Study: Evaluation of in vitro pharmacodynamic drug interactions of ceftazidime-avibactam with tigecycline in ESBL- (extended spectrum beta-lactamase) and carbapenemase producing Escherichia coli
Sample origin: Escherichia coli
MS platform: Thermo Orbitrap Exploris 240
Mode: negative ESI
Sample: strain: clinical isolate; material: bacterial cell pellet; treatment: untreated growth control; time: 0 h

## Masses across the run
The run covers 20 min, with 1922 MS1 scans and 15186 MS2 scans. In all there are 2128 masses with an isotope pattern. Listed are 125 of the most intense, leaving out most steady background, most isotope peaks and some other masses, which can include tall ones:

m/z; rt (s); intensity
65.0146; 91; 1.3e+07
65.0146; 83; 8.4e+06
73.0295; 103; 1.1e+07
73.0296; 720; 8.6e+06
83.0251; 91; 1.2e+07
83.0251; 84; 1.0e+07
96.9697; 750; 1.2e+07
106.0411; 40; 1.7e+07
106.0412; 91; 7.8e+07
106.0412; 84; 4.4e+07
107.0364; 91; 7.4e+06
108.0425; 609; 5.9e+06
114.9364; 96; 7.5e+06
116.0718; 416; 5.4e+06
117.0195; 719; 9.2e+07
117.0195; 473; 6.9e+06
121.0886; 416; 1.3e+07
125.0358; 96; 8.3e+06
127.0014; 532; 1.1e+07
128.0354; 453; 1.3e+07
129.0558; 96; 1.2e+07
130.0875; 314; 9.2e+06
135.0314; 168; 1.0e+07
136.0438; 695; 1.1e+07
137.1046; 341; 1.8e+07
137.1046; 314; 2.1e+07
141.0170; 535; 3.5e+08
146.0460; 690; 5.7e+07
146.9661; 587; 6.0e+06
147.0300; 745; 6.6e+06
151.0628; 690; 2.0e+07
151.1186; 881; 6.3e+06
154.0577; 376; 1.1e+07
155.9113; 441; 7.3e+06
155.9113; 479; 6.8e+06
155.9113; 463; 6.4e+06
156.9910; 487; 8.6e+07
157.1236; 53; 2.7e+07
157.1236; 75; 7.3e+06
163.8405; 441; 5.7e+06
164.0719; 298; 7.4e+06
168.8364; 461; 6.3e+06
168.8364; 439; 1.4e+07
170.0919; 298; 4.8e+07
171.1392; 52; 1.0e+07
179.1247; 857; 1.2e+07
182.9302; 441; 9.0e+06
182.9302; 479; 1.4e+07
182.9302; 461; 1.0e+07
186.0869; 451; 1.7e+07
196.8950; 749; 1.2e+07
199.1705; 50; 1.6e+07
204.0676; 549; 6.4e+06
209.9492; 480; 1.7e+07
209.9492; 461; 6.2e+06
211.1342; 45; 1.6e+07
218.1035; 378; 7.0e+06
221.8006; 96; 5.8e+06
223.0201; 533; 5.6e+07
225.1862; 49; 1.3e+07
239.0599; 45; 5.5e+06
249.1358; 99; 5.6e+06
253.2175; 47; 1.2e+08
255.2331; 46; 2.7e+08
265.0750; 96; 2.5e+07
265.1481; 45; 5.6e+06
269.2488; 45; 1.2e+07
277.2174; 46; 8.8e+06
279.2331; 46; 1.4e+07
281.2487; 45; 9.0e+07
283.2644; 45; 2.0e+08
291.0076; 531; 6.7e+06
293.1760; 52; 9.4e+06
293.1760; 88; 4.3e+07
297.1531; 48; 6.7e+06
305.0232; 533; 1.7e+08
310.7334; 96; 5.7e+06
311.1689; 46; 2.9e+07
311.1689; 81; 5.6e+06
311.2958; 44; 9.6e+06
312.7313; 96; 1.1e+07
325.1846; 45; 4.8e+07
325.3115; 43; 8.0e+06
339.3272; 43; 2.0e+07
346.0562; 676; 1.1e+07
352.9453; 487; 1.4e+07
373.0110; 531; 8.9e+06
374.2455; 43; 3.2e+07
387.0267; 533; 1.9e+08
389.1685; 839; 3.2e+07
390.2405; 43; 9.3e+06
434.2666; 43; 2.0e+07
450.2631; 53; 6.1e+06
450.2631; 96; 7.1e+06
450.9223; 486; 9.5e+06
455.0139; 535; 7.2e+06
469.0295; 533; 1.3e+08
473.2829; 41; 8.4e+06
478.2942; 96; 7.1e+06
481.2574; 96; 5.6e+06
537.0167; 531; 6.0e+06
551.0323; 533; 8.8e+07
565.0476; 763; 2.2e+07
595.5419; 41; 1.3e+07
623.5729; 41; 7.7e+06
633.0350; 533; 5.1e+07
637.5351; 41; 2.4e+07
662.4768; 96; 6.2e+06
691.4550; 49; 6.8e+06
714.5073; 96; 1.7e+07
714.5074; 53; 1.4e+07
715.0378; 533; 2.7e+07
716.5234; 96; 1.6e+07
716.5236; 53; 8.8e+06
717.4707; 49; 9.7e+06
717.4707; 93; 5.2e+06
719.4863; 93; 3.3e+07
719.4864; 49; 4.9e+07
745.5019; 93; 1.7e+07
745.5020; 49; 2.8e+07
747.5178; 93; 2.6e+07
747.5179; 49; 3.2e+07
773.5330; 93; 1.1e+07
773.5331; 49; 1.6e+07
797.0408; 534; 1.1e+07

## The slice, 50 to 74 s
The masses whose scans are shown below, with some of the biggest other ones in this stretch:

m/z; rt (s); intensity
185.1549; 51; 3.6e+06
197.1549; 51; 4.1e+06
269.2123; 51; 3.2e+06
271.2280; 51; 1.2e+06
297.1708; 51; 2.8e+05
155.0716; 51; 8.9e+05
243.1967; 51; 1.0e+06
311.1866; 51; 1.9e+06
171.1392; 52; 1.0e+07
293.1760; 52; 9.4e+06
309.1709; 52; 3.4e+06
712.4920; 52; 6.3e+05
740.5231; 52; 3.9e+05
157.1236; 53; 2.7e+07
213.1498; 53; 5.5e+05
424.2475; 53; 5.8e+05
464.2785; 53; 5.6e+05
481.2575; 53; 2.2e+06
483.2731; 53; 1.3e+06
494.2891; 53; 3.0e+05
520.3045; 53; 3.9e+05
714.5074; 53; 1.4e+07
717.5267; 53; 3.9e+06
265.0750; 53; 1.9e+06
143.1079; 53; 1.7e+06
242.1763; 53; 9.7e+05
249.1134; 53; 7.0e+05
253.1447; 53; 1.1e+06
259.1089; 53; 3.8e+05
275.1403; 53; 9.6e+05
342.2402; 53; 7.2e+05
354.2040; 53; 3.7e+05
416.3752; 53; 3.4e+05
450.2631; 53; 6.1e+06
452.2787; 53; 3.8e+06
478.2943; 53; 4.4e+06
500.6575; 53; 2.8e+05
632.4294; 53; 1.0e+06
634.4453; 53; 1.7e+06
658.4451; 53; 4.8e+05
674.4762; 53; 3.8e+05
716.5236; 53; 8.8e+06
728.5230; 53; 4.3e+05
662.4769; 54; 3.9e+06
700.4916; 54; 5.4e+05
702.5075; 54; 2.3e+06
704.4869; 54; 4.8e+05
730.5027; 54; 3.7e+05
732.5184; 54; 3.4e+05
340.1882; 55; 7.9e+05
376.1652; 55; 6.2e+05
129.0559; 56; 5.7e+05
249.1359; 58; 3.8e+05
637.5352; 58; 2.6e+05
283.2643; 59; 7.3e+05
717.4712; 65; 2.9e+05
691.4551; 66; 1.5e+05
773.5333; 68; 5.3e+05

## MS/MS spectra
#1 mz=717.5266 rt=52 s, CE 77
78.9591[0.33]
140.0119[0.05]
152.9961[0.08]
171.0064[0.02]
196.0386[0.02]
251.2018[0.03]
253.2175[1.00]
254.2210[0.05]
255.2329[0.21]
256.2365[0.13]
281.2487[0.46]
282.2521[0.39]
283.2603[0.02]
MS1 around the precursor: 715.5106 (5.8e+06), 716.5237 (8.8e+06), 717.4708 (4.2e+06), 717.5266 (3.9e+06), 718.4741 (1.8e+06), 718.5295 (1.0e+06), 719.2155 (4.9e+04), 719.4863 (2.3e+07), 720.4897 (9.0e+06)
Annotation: Tentatively the lipid PE 34:1 (C39H76NO8P, [M-H]-). The selected precursor is its M+1 isotope peak. Estimated probability 0.51. The spectrum may be mixed.

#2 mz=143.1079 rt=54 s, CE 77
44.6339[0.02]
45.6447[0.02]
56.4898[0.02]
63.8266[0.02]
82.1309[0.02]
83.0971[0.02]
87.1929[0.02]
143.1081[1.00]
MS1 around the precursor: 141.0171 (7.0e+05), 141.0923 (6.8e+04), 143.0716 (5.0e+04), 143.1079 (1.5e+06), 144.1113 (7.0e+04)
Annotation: Best ion formula, uncertain: C8H15O2-. A better scan would help confirm this.

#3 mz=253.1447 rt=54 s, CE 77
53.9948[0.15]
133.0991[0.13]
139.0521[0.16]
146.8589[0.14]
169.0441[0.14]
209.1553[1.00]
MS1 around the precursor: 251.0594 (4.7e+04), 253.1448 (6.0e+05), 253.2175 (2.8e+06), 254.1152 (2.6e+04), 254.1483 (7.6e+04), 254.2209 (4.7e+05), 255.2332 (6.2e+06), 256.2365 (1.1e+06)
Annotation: Ion C14H21O4-, likely [M-H]- of C14H22O4; structure open. Estimated probability 0.96.
Possible structures for C14H22O4 [M-H]- (probability): C=C1C(=O)OC(CCCCCCCC)C1C(=O)O: 0.35 | other: 0.65
Annotated peaks: 209.1553 C13H21O2- loss of CO2

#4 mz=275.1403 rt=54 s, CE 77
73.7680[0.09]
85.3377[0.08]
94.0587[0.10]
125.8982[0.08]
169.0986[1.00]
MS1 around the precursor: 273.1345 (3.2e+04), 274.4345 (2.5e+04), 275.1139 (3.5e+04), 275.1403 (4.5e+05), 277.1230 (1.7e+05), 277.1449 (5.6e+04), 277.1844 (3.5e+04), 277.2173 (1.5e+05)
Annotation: [M-H]- of C15H20N2O3; a weak lead is Cyclo(Tyr-Leu), CC(C)CC1NC(=O)C(Cc2ccc(O)cc2)NC1=O or something close to it. Estimated probability 0.54.
Possible structures for C15H20N2O3 [M-H]- (probability): Cyclo(Tyr-Leu), CC(C)CC1NC(=O)C(Cc2ccc(O)cc2)NC1=O: 0.42 | other: 0.58
Annotated peaks: 169.0986 C8H13N2O2-

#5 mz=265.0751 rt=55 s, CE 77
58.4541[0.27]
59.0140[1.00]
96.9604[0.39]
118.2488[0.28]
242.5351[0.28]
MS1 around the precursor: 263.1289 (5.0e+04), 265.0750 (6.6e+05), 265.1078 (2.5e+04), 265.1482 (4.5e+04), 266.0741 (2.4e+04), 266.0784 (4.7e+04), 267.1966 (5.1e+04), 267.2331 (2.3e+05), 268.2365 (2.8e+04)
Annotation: Best ion formula, uncertain: C10H17O6S-. A better scan would help confirm this. Estimated probability 0.89.
Annotated peaks: 59.0140 C2H3O2- | 96.9604 HO4S-

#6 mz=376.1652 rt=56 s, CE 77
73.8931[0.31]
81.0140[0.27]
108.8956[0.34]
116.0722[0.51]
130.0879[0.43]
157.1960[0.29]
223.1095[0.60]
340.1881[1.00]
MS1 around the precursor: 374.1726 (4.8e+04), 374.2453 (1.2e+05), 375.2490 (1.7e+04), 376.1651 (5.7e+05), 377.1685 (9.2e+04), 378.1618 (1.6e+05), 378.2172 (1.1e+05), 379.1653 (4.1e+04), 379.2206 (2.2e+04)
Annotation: Best ion formula, uncertain: C16H27ClN3O5-. Estimated probability 0.67.
Possible structures for C16H27N3O5 [M+Cl]- (probability): CCC(C)C(NC(=O)C1CCC(=O)N1)C(=O)NC(C(=O)O)C(C)C (in silico): 0.10 | CC(C)CC(NC(=O)C1CCC(=O)N1)C(=O)NC(C(=O)O)C(C)C (in silico): 0.03 | other: 0.87
Annotated peaks: 116.0722 C5H10NO2- | 130.0879 C6H12NO2- | 157.1960 C11H25- | 223.1095 C11H15N2O3- | 340.1881 C16H26N3O5- loss of HCl

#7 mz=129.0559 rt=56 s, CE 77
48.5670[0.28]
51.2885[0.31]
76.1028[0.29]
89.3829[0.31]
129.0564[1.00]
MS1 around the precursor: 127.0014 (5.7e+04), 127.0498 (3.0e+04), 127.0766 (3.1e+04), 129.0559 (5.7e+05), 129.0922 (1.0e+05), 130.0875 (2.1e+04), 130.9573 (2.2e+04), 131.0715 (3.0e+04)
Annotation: Ion formula C6H9O3-; adduct and structure open. A better scan would help confirm this.

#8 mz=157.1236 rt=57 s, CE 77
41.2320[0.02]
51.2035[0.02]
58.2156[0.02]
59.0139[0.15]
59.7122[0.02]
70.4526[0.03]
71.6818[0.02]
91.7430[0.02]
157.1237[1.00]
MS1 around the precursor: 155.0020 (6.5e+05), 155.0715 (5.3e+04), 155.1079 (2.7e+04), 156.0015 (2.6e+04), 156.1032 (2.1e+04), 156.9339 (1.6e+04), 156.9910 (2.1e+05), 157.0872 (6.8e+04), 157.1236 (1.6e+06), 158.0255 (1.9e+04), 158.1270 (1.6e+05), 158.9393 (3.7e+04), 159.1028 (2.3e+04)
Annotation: Ion formula C9H17O2-; adduct and structure open. A better scan would help confirm this.

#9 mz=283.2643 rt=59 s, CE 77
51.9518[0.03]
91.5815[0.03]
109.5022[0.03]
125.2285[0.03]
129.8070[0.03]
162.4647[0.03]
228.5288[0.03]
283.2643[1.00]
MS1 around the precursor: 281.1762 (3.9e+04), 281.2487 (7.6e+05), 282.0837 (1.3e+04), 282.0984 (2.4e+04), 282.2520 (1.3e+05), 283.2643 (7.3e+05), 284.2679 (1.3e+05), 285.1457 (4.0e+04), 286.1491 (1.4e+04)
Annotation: Ion formula C18H35O2-; adduct and structure open. A better scan would help confirm this.

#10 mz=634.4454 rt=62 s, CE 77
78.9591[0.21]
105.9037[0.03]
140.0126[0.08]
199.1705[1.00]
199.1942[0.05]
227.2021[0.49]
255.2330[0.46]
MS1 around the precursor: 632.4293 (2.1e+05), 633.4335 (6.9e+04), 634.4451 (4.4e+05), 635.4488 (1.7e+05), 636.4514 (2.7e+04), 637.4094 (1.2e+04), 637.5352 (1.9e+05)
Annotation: Fragments are those of a phosphatidylethanolamine. Mass fits PE 28:0, C33H66NO8P, as [M-H]-.
Annotated peaks: 78.9591 O3P- | 140.0126 C2H7NO4P- | 199.1705 C12H23O2- | 227.2021 C14H27O2- | 255.2330 C16H31O2-

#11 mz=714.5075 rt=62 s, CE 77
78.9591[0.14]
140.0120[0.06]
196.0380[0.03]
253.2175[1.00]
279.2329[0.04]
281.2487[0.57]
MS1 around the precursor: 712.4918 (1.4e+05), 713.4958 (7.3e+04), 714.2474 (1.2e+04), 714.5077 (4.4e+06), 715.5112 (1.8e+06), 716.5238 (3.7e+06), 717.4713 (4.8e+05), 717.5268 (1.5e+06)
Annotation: PE 16:1_18:1, C39H74NO8P, [M-H]-; phosphatidylethanolamine by its class-specific fragments.
Annotated peaks: 78.9591 O3P- | 140.0120 C2H7NO4P- | 253.2175 C16H29O2- | 281.2487 C18H33O2-

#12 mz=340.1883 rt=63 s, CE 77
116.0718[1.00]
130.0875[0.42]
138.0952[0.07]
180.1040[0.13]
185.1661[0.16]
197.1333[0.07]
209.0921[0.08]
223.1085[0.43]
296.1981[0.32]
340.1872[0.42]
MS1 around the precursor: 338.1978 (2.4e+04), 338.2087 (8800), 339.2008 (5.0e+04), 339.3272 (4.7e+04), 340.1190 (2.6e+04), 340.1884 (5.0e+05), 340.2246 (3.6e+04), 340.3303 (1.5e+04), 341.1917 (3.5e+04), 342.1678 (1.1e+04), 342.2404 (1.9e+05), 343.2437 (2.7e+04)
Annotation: Appears at about the same time as scan 6, which has this ion among its fragments, so it may be a piece formed before the scan. From this scan alone: Ion formula C16H26N3O5-; adduct and structure open. Estimated probability 0.99.
Annotated peaks: 116.0718 C5H10NO2- | 130.0875 C6H12NO2- | 180.1040 C10H14NO2- | 185.1661 C10H21N2O- | 197.1333 C15H17- | 223.1085 C11H15N2O3- | 296.1981 C15H26N3O3- loss of CO2 | 340.1872 C16H26N3O5- precursor

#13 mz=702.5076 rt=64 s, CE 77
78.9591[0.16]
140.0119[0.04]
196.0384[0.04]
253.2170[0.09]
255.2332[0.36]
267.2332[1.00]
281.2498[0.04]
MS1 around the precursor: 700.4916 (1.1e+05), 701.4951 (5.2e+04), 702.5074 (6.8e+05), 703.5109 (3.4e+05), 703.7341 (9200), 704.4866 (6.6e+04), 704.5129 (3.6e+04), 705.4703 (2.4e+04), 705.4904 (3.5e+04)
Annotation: Lipid: PE 16:0_17:1 (C38H74NO8P, [M-H]-).
Annotated peaks: 78.9591 O3P- | 140.0119 C2H7NO4P- | 253.2170 C16H29O2- | 255.2332 C16H31O2- | 267.2332 C17H31O2- | 281.2498 C18H33O2-

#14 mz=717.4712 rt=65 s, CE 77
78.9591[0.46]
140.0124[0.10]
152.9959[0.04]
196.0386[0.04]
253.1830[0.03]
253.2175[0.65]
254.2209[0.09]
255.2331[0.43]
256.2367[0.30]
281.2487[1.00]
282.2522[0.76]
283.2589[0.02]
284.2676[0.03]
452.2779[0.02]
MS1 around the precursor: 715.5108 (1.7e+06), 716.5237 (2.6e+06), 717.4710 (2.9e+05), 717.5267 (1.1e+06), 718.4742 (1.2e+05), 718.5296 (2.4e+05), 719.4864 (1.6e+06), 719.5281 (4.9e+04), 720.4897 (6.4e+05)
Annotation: Ion C38H70O10P-, likely [M-H]- of C38H71O10P; structure open. Estimated probability 0.97.
Annotated peaks: 78.9591 O3P- | 152.9959 C3H6O5P- | 253.2175 C16H29O2- | 255.2331 C16H31O2- | 281.2487 C18H33O2-

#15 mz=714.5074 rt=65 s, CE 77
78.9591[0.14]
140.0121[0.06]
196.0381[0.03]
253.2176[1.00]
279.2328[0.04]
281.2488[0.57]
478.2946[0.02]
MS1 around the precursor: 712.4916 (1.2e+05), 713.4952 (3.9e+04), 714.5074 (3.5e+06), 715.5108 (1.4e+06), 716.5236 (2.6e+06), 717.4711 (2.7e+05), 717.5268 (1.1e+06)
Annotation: Lipid: PE 16:1_18:1 (C39H74NO8P, [M-H]-).
Annotated peaks: 78.9591 O3P- | 140.0121 C2H7NO4P- | 253.2176 C16H29O2- | 281.2488 C18H33O2-

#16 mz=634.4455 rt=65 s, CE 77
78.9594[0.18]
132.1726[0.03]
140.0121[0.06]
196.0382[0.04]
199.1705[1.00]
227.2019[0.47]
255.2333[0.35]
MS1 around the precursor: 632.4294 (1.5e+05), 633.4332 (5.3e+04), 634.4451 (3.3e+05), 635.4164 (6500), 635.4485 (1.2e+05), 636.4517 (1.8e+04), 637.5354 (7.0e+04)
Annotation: Fragments are those of a phosphatidylethanolamine. Mass fits PE 28:0, C33H66NO8P, as [M-H]-.
Annotated peaks: 78.9594 O3P- | 140.0121 C2H7NO4P- | 196.0382 C5H11NO5P- | 199.1705 C12H23O2- | 227.2019 C14H27O2- | 255.2333 C16H31O2-

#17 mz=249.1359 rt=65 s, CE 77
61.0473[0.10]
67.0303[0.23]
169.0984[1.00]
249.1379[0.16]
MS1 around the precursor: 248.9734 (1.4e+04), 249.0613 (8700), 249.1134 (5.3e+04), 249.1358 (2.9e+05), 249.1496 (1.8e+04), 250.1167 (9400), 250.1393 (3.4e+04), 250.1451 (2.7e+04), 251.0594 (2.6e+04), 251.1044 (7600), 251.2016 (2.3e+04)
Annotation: Ion C12H17N4O2-, likely [M-H]- of C12H18N4O2; structure open. Estimated probability 0.94. Likely class: Carboxylic acids and derivatives.
Possible structures for C12H18N4O2 [M-H]- (probability): Cyclo(histidyl-leucyl), CC(C)CC1NC(=O)C(Cc2cnc[nH]2)NC1=O: 0.19 | other: 0.81
Annotated peaks: 67.0303 C3H3N2- | 169.0984 C8H13N2O2- loss of C4H4N2 | 249.1379 C12H17N4O2- precursor

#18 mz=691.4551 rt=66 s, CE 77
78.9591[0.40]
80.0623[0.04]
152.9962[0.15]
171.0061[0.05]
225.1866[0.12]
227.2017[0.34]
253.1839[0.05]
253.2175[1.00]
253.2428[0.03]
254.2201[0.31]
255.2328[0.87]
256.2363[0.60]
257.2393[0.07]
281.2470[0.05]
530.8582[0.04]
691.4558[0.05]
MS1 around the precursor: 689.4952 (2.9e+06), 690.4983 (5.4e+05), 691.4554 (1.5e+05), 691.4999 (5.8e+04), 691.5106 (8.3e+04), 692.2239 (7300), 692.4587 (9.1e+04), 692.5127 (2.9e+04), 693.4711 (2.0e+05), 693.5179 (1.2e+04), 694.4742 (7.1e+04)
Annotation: Fragments are those of a phosphatidylglycerol (or its isomer BMP). Mass fits PG 30:1, C36H69O10P, as [M-H]-.
Annotated peaks: 78.9591 O3P- | 152.9962 C3H6O5P- | 171.0061 C3H8O6P- | 225.1866 C14H25O2- | 227.2017 C14H27O2- | 253.2175 C16H29O2- | 255.2328 C16H31O2- | 691.4558 C36H68O10P- precursor

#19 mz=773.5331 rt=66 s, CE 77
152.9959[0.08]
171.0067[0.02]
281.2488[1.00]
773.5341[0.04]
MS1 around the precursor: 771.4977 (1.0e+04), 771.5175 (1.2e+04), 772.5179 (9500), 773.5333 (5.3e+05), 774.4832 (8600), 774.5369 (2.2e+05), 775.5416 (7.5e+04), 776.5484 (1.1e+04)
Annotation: Fragments are those of a phosphatidylglycerol (or its isomer BMP). Mass fits PG 18:1_18:1, C42H79O10P, as [M-H]-.
Annotated peaks: 152.9959 C3H6O5P- | 281.2488 C18H33O2- | 773.5341 C42H78O10P- precursor

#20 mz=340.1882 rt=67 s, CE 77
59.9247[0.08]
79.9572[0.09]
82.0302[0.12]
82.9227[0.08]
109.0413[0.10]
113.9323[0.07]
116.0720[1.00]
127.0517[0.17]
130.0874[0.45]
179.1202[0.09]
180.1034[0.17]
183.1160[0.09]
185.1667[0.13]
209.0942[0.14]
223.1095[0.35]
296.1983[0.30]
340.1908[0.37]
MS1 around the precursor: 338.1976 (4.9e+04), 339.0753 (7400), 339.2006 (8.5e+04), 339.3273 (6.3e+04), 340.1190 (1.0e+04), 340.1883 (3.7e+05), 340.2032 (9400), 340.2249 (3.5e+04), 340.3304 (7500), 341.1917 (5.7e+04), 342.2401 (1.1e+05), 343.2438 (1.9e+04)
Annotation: Elutes with scan 6, which has this ion among its fragments, so it may be a piece formed before the scan. From this scan alone: Ion formula C16H26N3O5-; adduct and structure open. Estimated probability 0.99.
Annotated peaks: 82.0302 C4H4NO- | 109.0413 C5H5N2O- | 116.0720 C5H10NO2- | 127.0517 C5H7N2O2- | 130.0874 C6H12NO2- | 180.1034 C10H14NO2- | 185.1667 C10H21N2O- | 209.0942 C10H13N2O3- | 223.1095 C11H15N2O3- | 296.1983 C15H26N3O3- loss of CO2 | 340.1908 C16H26N3O5- precursor

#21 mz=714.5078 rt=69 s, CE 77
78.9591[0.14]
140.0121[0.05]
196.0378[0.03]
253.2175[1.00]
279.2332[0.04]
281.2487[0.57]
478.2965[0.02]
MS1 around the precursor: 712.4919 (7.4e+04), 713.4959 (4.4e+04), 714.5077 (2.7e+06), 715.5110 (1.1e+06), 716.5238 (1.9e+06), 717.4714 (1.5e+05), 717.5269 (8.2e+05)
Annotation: phosphatidylethanolamine; PE 16:1_18:1; C39H74NO8P; [M-H]-.
Annotated peaks: 78.9591 O3P- | 140.0121 C2H7NO4P- | 253.2175 C16H29O2- | 281.2487 C18H33O2-

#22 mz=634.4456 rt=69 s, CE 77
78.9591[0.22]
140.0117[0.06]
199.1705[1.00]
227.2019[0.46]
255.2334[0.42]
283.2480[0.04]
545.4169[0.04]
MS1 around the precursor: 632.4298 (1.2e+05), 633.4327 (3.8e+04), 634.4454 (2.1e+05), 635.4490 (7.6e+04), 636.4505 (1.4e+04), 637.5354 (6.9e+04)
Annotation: Lipid: PE 28:0 (C33H66NO8P, [M-H]-). Only the total of carbons and double bonds is known.
Annotated peaks: 78.9591 O3P- | 140.0117 C2H7NO4P- | 199.1705 C12H23O2- | 227.2019 C14H27O2- | 255.2334 C16H31O2-

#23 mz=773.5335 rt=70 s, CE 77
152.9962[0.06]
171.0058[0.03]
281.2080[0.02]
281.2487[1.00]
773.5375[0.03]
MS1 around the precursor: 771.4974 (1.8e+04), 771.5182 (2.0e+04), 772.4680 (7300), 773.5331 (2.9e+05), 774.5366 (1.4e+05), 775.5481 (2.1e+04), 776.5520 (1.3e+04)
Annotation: Level 3: PG 18:1_18:1 | C42H79O10P | [M-H]-.
Annotated peaks: 152.9962 C3H6O5P- | 281.2487 C18H33O2- | 773.5375 C42H78O10P- precursor

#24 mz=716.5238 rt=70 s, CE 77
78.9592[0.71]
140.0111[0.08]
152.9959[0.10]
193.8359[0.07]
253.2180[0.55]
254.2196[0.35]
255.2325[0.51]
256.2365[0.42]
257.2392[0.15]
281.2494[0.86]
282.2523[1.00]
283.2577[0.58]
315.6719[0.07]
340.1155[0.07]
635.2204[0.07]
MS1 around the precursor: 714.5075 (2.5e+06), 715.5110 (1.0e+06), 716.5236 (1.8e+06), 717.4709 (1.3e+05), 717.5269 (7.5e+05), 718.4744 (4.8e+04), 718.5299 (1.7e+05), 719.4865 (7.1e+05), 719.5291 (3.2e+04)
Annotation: phosphatidylethanolamine; PE 16:0_18:1; C39H76NO8P; [M-H]-.
Annotated peaks: 78.9592 O3P- | 140.0111 C2H7NO4P- | 152.9959 C3H6O5P- | 253.2180 C16H29O2- | 255.2325 C16H31O2- | 281.2494 C18H33O2-

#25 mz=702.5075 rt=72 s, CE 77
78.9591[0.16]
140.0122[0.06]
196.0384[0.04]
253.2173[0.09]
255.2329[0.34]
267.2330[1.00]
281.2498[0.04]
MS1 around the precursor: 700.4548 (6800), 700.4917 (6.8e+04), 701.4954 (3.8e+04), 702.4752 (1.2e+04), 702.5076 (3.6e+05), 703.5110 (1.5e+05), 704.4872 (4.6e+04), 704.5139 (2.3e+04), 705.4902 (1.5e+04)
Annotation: [M-H]- of PE 16:0_17:1, C38H74NO8P (rule-based lipid annotation). Double-bond positions are not determined.
Annotated peaks: 78.9591 O3P- | 140.0122 C2H7NO4P- | 253.2173 C16H29O2- | 255.2329 C16H31O2- | 267.2330 C17H31O2- | 281.2498 C18H33O2-

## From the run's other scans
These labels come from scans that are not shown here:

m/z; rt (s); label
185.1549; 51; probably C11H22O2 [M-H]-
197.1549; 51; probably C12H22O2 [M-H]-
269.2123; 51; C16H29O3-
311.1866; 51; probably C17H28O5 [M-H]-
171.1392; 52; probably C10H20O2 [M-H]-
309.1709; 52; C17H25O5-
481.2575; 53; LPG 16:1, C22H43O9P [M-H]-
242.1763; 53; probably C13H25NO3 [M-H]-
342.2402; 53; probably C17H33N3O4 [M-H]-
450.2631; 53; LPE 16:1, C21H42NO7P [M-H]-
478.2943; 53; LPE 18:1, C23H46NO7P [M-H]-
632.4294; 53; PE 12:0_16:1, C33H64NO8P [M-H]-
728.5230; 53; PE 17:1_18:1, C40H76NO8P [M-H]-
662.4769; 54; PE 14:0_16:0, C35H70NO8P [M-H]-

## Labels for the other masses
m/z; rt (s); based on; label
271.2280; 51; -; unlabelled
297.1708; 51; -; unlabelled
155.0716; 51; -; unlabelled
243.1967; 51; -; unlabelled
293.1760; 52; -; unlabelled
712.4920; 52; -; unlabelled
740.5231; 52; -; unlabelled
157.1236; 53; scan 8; probably C9H17O2-
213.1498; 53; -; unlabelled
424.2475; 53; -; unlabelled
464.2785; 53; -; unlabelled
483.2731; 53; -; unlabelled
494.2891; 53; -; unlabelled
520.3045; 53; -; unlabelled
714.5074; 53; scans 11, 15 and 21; PE 16:1_18:1, C39H74NO8P [M-H]-
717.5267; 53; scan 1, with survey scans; probably an isotope peak of 716.5236
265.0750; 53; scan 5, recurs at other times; tentatively C10H17O6S- (perhaps background, or a peak's tail)
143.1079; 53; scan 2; tentatively C8H15O2-
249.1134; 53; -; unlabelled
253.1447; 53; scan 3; probably C14H22O4 [M-H]-
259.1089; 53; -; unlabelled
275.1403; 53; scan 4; tentatively Cyclo(Tyr-Leu) or an isomer, C15H20N2O3 [M-H]-
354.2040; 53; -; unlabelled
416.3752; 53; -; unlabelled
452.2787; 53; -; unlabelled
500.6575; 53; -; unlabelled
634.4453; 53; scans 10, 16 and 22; PE 28:0, C33H66NO8P [M-H]-
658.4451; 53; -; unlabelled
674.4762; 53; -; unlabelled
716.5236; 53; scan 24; PE 16:0_18:1, C39H76NO8P [M-H]-
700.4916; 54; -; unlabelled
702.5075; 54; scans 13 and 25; PE 16:0_17:1, C38H74NO8P [M-H]-
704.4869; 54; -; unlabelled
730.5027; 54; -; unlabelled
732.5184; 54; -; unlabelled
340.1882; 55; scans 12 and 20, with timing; C16H26N3O5-, probably an in-source fragment of the molecule that gives 376.1652 (tentatively C16H27ClN3O5-)
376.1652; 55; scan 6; tentatively C16H27ClN3O5-
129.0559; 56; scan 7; probably C6H9O3-
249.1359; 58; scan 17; probably C12H18N4O2 [M-H]-
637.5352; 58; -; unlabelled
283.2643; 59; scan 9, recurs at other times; probably C18H35O2- (perhaps background, or a peak's tail)
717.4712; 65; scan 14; probably C38H71O10P [M-H]-
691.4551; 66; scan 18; PG 30:1 or its isomer BMP, C36H69O10P [M-H]-
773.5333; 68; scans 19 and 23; PG 18:1_18:1 or its isomer BMP, C42H79O10P [M-H]-